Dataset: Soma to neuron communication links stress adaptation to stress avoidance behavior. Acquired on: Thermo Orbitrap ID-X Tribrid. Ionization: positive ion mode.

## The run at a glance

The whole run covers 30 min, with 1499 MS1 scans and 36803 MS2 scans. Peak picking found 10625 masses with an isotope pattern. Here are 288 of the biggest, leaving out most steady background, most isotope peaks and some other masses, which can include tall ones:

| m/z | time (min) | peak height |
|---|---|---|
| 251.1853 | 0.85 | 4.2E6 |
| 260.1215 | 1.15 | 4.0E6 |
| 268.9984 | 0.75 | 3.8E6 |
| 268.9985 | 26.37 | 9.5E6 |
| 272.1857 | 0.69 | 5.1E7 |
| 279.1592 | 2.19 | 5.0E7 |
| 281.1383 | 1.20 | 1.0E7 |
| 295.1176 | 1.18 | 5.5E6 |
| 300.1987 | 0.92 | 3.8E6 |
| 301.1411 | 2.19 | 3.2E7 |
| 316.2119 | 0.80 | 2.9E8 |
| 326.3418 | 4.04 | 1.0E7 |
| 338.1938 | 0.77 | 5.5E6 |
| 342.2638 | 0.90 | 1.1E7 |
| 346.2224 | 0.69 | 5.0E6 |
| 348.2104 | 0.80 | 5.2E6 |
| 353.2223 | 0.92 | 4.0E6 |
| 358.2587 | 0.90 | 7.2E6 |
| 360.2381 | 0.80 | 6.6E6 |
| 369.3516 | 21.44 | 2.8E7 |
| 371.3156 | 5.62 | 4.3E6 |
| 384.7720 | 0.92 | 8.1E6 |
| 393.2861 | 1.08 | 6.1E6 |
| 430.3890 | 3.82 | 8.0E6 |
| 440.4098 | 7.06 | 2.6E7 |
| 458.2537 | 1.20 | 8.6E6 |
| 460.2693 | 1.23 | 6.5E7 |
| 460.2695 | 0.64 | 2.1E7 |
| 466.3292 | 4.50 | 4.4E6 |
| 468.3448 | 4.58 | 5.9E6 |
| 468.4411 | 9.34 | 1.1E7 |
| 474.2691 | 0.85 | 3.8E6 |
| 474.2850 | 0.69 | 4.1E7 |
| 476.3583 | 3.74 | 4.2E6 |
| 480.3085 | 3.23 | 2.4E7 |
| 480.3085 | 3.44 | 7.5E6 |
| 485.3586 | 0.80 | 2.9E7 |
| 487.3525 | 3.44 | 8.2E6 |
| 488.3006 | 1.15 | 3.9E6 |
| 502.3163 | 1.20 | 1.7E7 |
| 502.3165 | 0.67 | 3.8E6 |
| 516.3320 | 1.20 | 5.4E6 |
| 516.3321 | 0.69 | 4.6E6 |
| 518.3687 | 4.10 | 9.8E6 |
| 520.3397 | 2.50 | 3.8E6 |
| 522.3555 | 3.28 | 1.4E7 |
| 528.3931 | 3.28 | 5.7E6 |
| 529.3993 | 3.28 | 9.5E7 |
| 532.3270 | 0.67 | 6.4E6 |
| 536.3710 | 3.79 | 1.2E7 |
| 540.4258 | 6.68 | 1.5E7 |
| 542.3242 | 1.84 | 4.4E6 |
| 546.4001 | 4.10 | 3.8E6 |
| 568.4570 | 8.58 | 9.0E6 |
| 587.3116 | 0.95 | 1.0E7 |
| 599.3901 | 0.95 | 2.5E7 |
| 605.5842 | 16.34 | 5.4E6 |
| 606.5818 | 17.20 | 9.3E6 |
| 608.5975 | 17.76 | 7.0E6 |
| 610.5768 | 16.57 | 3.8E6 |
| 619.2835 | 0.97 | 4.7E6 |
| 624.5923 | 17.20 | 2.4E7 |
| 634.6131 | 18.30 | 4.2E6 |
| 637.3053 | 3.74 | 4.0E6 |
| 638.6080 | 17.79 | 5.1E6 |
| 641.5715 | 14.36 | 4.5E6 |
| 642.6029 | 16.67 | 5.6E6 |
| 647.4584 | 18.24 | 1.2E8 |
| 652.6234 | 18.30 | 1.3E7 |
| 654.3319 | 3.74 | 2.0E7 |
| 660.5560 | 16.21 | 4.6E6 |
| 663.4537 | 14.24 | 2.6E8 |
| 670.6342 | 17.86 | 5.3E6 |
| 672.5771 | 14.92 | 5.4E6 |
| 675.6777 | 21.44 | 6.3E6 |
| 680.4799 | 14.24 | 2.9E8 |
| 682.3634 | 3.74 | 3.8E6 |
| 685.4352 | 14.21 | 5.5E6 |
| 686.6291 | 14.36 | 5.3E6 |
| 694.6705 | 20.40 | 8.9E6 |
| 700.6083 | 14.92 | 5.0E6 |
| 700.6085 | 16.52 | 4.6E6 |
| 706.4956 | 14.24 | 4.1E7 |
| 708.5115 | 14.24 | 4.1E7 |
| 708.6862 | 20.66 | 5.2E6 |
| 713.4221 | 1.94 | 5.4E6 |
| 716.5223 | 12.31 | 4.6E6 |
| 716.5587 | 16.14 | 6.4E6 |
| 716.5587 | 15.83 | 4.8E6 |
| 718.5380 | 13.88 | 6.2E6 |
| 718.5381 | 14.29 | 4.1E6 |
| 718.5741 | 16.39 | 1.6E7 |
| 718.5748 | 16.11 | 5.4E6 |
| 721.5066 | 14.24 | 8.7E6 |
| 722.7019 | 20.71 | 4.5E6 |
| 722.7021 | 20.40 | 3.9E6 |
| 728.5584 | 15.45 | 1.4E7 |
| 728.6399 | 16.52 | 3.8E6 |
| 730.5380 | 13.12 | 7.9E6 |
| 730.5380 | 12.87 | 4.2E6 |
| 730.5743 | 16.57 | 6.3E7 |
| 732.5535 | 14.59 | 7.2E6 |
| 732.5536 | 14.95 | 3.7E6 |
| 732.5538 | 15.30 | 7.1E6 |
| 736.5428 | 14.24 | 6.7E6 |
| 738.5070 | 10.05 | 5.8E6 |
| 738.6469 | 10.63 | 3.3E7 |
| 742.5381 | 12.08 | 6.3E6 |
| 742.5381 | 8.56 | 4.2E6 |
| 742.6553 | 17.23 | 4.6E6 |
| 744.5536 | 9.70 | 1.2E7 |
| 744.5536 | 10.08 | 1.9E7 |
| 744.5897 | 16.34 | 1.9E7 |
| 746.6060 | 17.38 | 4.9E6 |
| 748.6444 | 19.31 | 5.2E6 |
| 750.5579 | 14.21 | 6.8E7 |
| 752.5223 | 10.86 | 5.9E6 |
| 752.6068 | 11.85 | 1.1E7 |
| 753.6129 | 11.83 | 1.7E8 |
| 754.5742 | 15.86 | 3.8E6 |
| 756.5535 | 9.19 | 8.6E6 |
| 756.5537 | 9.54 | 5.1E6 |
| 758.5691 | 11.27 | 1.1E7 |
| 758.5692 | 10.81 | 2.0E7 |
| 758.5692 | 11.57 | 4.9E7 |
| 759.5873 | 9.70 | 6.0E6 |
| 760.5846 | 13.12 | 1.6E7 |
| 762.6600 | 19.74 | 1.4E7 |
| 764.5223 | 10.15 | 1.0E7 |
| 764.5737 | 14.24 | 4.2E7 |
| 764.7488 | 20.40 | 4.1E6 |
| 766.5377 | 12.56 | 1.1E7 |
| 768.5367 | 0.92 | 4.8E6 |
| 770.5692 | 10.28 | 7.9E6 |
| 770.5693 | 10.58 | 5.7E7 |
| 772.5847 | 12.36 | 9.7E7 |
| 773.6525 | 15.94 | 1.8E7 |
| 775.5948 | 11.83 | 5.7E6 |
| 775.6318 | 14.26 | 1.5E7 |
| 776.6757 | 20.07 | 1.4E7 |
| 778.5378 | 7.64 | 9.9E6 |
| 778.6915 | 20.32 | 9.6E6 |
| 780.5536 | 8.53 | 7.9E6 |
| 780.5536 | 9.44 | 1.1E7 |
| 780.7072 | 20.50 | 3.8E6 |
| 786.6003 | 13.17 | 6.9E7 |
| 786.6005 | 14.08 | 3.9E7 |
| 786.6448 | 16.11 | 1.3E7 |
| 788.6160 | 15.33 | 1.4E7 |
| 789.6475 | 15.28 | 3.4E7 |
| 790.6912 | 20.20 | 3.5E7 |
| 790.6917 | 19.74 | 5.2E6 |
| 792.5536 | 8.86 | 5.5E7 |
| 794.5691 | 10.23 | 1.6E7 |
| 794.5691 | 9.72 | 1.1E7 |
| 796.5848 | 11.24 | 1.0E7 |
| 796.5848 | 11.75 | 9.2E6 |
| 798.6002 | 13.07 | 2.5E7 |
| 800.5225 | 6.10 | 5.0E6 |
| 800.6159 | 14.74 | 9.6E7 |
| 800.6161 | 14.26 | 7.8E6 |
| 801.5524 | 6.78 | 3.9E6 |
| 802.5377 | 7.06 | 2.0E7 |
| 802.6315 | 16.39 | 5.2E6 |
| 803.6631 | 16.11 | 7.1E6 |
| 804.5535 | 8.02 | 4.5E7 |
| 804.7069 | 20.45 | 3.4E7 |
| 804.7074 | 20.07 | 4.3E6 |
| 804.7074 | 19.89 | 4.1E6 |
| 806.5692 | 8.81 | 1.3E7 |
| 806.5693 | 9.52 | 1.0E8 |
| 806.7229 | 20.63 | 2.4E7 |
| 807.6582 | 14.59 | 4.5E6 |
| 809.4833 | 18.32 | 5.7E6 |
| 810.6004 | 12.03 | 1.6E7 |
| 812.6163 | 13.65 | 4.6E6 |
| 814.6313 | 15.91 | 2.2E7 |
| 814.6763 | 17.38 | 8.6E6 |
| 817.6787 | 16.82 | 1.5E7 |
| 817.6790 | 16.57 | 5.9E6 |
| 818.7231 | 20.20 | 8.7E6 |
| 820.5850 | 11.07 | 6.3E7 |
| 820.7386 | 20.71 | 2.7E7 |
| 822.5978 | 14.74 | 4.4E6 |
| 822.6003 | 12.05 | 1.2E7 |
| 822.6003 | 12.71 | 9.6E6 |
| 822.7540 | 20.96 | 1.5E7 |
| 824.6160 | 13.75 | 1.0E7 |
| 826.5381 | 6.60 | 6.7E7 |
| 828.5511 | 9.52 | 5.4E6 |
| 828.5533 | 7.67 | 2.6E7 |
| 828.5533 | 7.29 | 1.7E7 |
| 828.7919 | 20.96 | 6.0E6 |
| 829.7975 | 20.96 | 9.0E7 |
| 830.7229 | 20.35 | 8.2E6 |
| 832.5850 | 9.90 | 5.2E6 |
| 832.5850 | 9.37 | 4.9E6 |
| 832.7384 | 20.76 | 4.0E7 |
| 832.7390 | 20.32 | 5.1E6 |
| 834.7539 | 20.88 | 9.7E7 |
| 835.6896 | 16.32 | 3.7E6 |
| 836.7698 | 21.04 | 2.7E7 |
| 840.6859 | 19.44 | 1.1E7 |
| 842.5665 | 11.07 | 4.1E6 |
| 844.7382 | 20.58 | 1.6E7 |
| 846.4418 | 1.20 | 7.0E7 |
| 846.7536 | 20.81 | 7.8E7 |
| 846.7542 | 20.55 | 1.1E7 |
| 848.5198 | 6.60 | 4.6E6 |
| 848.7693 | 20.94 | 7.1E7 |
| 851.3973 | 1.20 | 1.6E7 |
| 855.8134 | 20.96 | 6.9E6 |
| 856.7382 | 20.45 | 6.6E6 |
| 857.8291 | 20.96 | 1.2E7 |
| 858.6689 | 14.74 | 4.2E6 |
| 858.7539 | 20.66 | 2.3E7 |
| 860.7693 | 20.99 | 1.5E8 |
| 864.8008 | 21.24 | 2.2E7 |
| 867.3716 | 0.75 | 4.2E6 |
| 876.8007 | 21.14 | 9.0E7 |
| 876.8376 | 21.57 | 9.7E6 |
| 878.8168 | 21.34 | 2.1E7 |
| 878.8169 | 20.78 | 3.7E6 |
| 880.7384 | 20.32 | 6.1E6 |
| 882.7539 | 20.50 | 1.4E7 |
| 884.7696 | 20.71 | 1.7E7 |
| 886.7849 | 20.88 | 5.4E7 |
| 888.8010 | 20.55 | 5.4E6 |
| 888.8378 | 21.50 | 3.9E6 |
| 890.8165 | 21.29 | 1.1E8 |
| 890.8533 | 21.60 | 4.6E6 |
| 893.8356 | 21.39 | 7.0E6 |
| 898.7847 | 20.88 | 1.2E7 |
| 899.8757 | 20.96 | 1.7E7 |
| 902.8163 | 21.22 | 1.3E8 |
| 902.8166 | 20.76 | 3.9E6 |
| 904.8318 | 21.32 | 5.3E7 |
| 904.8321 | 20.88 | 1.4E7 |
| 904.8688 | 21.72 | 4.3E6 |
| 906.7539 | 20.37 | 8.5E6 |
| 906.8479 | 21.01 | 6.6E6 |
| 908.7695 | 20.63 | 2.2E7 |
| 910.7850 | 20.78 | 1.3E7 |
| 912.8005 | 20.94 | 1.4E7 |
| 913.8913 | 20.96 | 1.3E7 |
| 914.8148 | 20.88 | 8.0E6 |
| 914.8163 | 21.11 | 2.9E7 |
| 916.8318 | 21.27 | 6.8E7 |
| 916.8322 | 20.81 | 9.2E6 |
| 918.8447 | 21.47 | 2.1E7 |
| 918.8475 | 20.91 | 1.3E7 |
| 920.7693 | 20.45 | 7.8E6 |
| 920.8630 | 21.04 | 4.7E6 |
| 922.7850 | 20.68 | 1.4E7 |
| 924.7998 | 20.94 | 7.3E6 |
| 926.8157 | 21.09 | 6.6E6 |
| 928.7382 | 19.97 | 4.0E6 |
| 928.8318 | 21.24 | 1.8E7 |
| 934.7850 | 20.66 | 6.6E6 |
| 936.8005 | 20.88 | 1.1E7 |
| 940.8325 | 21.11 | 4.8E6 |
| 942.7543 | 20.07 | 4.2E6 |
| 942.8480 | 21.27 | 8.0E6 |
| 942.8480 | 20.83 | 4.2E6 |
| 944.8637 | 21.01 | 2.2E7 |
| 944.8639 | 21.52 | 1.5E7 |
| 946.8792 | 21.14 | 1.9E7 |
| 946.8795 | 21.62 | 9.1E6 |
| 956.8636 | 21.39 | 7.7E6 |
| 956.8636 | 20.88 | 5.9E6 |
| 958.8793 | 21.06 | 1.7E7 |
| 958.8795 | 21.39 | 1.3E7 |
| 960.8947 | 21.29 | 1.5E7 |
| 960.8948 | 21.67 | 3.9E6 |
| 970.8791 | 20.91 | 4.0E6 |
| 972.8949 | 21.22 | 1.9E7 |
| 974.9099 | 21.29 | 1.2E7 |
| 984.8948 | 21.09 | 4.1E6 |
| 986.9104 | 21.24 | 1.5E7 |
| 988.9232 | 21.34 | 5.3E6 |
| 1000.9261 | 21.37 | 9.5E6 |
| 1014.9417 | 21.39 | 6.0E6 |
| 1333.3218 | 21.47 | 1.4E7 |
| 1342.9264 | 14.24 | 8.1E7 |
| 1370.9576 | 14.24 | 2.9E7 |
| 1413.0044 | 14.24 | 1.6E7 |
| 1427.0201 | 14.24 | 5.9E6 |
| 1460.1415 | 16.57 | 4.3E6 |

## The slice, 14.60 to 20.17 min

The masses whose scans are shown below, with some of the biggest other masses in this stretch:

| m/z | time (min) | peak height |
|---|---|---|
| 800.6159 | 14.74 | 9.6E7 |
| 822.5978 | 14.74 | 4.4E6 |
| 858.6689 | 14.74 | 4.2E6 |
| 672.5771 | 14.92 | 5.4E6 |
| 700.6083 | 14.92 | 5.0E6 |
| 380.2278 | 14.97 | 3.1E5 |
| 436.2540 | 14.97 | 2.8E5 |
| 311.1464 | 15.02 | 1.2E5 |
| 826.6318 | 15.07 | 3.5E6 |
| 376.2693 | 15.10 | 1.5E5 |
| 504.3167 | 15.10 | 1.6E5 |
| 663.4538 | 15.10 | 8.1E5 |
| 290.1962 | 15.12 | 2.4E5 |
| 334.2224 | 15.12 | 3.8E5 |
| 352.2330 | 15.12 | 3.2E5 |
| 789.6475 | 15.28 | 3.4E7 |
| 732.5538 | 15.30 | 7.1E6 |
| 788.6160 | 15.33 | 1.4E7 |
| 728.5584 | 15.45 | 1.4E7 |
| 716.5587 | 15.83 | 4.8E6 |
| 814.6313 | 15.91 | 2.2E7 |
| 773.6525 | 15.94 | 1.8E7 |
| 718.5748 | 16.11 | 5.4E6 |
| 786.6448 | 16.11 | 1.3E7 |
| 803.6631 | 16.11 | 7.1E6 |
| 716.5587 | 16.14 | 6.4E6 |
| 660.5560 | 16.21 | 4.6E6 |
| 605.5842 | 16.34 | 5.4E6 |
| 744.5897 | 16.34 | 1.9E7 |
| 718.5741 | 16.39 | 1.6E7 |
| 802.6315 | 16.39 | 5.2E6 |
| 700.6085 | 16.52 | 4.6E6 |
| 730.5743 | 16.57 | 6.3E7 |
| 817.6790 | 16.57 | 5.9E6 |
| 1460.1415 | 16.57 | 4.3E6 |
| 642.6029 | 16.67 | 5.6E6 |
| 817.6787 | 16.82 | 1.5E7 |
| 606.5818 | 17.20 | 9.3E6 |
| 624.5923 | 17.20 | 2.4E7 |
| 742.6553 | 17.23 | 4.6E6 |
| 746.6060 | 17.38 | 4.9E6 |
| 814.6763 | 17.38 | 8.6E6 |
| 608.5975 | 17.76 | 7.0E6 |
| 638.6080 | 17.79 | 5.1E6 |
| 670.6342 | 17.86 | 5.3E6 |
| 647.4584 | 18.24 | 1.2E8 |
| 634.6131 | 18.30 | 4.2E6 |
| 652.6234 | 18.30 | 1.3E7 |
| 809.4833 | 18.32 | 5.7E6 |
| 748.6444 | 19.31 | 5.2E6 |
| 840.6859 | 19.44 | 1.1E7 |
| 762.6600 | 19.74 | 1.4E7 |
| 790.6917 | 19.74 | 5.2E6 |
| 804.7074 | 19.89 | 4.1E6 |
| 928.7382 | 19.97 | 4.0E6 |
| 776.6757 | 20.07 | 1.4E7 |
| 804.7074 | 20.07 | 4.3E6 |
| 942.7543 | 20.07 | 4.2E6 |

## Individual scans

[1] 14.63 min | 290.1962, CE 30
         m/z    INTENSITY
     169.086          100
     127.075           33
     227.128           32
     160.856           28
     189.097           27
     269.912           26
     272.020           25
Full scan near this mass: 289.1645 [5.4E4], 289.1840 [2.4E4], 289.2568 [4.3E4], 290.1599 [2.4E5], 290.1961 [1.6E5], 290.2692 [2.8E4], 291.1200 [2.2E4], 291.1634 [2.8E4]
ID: Ion formula probably C14H28NO5+. This scan alone may not settle the call. Some main peaks are unassigned, so the spectrum may be mixed. The spectrum may be mixed.

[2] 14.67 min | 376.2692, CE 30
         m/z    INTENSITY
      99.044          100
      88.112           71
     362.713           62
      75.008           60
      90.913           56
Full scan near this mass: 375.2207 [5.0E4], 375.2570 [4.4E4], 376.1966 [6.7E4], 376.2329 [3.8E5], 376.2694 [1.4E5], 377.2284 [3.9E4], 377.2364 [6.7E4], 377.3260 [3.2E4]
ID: Composition C19H38NO6+; not identified further.
Annotated peaks:
99.044 = C5H7O2+
88.112 = C5H14N+
75.008 = C2H3O3+

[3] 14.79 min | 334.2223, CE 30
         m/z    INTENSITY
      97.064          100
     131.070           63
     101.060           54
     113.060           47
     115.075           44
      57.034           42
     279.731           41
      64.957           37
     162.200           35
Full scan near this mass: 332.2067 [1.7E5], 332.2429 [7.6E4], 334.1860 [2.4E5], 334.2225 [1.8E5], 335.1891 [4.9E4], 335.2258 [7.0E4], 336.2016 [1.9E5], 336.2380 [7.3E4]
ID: Composition C16H32NO6+; not identified further.
Annotated peaks:
131.070 = C6H11O3+
115.075 = C6H11O2+
113.060 = C6H9O2+
101.060 = C5H9O2+
97.064 = C6H9O+
57.034 = C3H5O+

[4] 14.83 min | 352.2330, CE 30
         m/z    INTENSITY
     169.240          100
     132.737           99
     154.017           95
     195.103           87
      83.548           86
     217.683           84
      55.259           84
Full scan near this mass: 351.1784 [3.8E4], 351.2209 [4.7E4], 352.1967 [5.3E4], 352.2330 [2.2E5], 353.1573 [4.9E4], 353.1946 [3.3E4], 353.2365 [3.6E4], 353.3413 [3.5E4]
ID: Ion formula probably C16H34NO7+. Another ion of the same compound would help confirm this. Some main peaks are unassigned, so the spectrum may be mixed.

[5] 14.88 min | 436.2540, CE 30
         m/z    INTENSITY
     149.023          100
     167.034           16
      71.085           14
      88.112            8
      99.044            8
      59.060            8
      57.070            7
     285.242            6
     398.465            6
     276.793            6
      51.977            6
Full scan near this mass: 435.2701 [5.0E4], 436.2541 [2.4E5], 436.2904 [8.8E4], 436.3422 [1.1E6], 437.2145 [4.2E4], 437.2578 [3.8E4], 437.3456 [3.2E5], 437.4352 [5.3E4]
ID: Small ions: 99.044 C5H7O2+, 88.112 C5H14N+, 71.085 C5H11+, 59.060 C2H7N2+, 57.070 C4H9+. The spectrum may be mixed.

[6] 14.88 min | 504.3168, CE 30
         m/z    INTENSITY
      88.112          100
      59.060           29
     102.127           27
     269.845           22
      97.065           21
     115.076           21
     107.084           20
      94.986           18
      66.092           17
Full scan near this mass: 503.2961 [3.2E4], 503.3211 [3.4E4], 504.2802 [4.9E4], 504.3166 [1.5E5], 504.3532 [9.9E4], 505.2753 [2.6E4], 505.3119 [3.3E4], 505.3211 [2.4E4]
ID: Small ions: 102.127 C6H16N+, 97.065 C6H9O+, 88.112 C5H14N+, 59.060 C2H7N2+. The spectrum may be mixed.

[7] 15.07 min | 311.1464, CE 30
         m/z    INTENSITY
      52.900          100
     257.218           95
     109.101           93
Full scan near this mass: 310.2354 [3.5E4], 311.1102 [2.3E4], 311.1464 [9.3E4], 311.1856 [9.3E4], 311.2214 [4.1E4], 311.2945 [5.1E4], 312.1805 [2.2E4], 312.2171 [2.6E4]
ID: Ion formula probably C14H24NaO6+. Another ion of the same compound would help confirm this. Some main peaks are unassigned, so the spectrum may be mixed. The spectrum may be mixed.

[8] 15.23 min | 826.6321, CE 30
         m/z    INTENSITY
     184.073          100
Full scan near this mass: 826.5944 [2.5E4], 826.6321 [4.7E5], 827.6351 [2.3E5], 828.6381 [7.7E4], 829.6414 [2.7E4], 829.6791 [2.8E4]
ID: Likely formula C47H88NO8P ([M+H]+, ion C47H89NO8P+). Class: Glycerophospholipids.
Annotated peaks:
184.073 = C5H15NO4P+

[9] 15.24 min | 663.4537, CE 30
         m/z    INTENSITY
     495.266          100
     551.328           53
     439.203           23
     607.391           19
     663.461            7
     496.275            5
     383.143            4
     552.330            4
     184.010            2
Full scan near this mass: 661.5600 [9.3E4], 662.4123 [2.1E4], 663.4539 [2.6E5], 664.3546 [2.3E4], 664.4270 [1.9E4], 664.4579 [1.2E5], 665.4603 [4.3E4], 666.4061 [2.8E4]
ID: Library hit: Tris(2,4-di-tert-butylphenyl)phosphate; C42H63O4P; [M+H]+; CC(C)(C)c1ccc(OP(=O)(Oc2ccc(C(C)(C)C)cc2C(C)(C)C)Oc2ccc(C(C)(C)C)cc2C(C)(C)C)c(C(C)(C)C)c1.
Annotated peaks:
607.391 = C38H56O4P+ loss of C4H8
551.328 = C34H48O4P+
495.266 = C30H40O4P+
439.203 = C26H32O4P+

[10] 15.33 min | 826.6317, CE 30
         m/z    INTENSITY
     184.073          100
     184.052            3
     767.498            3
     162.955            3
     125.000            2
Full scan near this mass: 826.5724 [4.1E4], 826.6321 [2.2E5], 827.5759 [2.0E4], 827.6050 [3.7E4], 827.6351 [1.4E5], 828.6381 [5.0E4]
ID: Composition C47H89NO8P+; not identified further. Class: Glycerophospholipids.
Annotated peaks:
184.073 = C5H15NO4P+

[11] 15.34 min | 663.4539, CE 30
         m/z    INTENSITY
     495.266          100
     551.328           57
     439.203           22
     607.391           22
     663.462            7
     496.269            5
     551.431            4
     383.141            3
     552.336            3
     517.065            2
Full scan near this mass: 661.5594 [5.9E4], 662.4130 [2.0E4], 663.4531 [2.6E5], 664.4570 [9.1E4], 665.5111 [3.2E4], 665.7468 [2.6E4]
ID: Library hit: Tris(2,4-di-tert-butylphenyl)phosphate; C42H63O4P; [M+H]+; CC(C)(C)c1ccc(OP(=O)(Oc2ccc(C(C)(C)C)cc2C(C)(C)C)Oc2ccc(C(C)(C)C)cc2C(C)(C)C)c(C(C)(C)C)c1.
Annotated peaks:
607.391 = C38H56O4P+ loss of C4H8
551.328 = C34H48O4P+
495.266 = C30H40O4P+
439.203 = C26H32O4P+
383.141 = C22H24O4P+

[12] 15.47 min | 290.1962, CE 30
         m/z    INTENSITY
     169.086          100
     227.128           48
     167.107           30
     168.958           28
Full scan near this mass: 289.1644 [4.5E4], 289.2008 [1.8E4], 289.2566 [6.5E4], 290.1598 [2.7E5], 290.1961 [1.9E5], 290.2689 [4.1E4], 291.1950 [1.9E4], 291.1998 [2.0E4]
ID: Ion formula probably C14H28NO5+. This scan alone may not settle the call. Some main peaks are unassigned, so the spectrum may be mixed. The spectrum may be mixed.

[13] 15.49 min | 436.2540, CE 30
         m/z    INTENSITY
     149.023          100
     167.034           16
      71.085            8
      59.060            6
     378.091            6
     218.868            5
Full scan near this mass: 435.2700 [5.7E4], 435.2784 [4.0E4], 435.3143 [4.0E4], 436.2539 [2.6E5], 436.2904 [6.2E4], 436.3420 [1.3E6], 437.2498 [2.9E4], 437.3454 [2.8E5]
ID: Small ions: 71.085 C5H11+, 59.060 C2H7N2+. The spectrum may be mixed.

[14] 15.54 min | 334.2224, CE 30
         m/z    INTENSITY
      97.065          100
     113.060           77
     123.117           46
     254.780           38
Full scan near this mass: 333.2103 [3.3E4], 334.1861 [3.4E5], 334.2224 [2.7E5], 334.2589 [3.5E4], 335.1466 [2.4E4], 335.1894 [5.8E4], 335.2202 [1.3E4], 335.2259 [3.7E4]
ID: Ion formula probably C16H32NO6+. The spectrum may be mixed.
Annotated peaks:
123.117 = C9H15+
113.060 = C6H9O2+
97.065 = C6H9O+

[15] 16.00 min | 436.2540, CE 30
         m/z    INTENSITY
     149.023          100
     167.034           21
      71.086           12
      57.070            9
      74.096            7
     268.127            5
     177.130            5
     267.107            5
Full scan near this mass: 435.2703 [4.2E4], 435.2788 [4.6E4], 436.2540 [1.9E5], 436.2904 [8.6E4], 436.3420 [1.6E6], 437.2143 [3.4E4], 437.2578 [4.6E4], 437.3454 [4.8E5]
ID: Small ions: 74.096 C4H12N+, 71.086 C5H11+, 57.070 C4H9+. The spectrum may be mixed.

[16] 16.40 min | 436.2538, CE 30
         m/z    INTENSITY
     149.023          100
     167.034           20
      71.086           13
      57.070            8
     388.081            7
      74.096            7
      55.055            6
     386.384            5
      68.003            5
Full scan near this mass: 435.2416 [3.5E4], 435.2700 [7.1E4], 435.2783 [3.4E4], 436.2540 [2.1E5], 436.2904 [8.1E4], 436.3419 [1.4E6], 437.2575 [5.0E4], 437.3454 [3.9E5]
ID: Small ions: 71.086 C5H11+, 57.070 C4H9+. The spectrum may be mixed.

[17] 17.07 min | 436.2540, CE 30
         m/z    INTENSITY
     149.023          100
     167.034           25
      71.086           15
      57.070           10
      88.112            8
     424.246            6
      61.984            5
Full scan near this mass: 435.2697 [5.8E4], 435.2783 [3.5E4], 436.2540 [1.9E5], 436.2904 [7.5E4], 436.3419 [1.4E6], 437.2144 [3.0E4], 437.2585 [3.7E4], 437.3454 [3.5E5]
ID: Small ions: 88.112 C5H14N+, 71.086 C5H11+, 57.070 C4H9+. The spectrum may be mixed.

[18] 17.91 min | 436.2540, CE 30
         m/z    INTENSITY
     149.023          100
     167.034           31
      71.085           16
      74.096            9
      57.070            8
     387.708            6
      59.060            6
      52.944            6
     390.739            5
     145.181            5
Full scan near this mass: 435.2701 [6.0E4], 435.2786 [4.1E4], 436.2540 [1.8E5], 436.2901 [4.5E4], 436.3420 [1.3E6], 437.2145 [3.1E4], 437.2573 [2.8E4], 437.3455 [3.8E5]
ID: Small ions: 74.096 C4H12N+, 71.085 C5H11+, 59.060 C2H7N2+, 57.070 C4H9+. The spectrum may be mixed.

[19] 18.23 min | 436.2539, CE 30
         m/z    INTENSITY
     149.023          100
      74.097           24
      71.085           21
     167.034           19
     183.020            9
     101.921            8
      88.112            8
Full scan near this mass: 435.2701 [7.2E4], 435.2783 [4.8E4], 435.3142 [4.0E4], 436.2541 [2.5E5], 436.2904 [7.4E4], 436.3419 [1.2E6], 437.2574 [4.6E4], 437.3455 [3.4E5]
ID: Small ions: 88.112 C5H14N+, 74.097 C4H12N+, 71.085 C5H11+. The spectrum may be mixed.

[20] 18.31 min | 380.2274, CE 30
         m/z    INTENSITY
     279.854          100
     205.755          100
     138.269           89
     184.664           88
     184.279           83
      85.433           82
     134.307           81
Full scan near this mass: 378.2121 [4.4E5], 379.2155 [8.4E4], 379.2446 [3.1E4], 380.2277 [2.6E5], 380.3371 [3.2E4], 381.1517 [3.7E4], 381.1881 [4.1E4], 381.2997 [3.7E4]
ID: Ion formula probably C17H34NO8+. Another ion of the same compound would help confirm this. Some main peaks are unassigned, so the spectrum may be mixed.

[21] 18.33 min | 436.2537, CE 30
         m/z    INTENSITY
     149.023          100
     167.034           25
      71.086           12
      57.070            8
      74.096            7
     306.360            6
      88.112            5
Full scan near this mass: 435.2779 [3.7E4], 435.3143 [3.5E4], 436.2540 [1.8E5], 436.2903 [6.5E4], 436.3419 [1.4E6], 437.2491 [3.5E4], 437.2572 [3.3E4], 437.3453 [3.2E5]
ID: Small ions: 74.096 C4H12N+, 71.086 C5H11+, 57.070 C4H9+. The spectrum may be mixed.

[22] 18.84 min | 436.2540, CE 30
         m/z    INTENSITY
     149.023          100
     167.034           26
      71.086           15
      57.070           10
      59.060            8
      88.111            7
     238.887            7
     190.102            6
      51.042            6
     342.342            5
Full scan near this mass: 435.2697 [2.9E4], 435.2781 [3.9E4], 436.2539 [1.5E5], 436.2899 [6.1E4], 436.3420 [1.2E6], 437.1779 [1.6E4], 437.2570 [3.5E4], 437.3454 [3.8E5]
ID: Small ions: 88.111 C5H14N+, 71.086 C5H11+, 59.060 C2H7N2+, 57.070 C4H9+. The spectrum may be mixed.

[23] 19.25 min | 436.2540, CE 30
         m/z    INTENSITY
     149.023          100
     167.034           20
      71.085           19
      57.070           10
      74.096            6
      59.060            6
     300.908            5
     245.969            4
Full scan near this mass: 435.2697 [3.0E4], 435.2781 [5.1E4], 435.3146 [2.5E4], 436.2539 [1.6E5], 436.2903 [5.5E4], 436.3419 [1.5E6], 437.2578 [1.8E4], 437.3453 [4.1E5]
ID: Small ions: 74.096 C4H12N+, 71.085 C5H11+, 59.060 C2H7N2+, 57.070 C4H9+. The spectrum may be mixed.

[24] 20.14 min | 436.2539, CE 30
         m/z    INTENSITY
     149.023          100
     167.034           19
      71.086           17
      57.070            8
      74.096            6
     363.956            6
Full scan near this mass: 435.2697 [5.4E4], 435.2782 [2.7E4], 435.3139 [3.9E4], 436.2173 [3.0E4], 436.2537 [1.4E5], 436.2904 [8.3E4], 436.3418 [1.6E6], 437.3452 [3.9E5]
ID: Small ions: 74.096 C4H12N+, 71.086 C5H11+, 57.070 C4H9+. The spectrum may be mixed.

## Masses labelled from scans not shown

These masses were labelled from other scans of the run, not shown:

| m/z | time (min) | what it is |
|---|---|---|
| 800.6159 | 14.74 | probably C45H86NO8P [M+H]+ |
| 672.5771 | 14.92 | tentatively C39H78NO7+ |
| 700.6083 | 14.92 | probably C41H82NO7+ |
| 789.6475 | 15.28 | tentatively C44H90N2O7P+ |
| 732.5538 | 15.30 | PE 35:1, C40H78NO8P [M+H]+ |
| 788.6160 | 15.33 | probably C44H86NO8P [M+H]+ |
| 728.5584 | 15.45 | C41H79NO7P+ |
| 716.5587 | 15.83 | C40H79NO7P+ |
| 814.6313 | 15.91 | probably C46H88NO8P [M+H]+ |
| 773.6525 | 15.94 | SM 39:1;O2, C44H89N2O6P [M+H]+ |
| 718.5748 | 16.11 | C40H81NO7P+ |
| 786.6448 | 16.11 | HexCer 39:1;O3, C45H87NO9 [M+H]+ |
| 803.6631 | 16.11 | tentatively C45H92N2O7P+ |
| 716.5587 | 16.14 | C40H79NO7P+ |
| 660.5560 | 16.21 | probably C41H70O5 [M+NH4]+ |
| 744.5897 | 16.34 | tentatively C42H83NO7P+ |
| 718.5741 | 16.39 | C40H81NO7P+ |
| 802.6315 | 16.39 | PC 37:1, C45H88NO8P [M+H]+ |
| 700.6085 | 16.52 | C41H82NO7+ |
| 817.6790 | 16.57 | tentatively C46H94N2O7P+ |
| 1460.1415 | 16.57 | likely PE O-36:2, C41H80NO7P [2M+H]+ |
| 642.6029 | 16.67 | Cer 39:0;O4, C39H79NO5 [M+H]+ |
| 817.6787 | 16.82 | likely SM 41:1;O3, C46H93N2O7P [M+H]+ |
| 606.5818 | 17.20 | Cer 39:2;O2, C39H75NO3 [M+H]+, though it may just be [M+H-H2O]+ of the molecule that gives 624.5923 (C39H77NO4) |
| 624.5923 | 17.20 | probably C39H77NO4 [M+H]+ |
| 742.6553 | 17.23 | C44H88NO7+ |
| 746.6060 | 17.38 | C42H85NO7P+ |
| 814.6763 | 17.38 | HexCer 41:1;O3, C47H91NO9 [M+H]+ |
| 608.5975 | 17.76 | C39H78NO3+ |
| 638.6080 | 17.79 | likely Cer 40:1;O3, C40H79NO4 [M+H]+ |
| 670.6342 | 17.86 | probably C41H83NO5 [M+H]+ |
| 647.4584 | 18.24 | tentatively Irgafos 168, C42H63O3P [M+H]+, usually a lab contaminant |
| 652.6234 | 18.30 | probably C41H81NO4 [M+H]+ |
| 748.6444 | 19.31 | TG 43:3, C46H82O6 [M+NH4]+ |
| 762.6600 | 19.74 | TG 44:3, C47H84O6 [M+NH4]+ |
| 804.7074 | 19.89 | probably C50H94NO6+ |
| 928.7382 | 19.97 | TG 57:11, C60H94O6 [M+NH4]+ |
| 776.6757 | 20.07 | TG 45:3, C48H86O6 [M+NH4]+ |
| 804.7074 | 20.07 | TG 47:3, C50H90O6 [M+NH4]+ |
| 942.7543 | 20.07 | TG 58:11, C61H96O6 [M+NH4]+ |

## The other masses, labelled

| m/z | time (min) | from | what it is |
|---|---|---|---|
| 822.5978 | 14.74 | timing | probably [M+Na]+ of the molecule that gives 800.6159 (C45H86NO8P) |
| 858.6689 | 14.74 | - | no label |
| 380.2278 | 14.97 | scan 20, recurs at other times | tentatively C17H34NO8+ (the spectrum may be mixed) (perhaps background, or a peak's tail) |
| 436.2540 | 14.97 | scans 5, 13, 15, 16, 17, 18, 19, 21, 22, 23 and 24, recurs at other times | no label (perhaps background, or a peak's tail) |
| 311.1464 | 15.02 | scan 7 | tentatively C14H24NaO6+ (the spectrum may be mixed) |
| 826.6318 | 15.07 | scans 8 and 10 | probably C47H88NO8P [M+H]+ |
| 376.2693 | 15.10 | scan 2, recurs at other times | C19H38NO6+ (perhaps background, or a peak's tail) |
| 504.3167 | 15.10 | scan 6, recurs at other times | no label (perhaps background, or a peak's tail) |
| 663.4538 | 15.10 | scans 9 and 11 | putatively Tris(2,4-di-tert-butylphenyl)phosphate, C42H63O4P [M+H]+, usually a lab contaminant |
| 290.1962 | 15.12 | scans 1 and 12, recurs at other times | tentatively C14H28NO5+ (the spectrum may be mixed) (perhaps background, or a peak's tail) |
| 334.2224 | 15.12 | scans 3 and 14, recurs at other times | C16H32NO6+ (perhaps background, or a peak's tail) |
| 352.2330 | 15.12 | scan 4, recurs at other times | tentatively C16H34NO7+ (the spectrum may be mixed) (perhaps background, or a peak's tail) |
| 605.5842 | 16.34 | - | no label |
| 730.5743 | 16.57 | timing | probably [M+H]+ of the molecule that gives 1460.1415 (likely PE O-36:2) |
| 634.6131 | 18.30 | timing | probably [M+H-H2O]+ of the molecule that gives 652.6234 (C41H81NO4) |
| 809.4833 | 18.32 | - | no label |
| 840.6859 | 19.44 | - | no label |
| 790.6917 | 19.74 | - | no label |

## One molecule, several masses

- At 14.74 min, 2 masses probably come from one molecule, C45H86NO8P: 800.6159 [M+H]+ and 822.5978 [M+Na]+.
- At 16.57 min, 2 masses probably come from one molecule, likely PE O-36:2 (C41H80NO7P): 1460.1415 [2M+H]+ and 730.5743 [M+H]+.
- At 18.30 min, 2 masses probably come from one molecule, C41H81NO4: 652.6234 [M+H]+ and 634.6131 [M+H-H2O]+.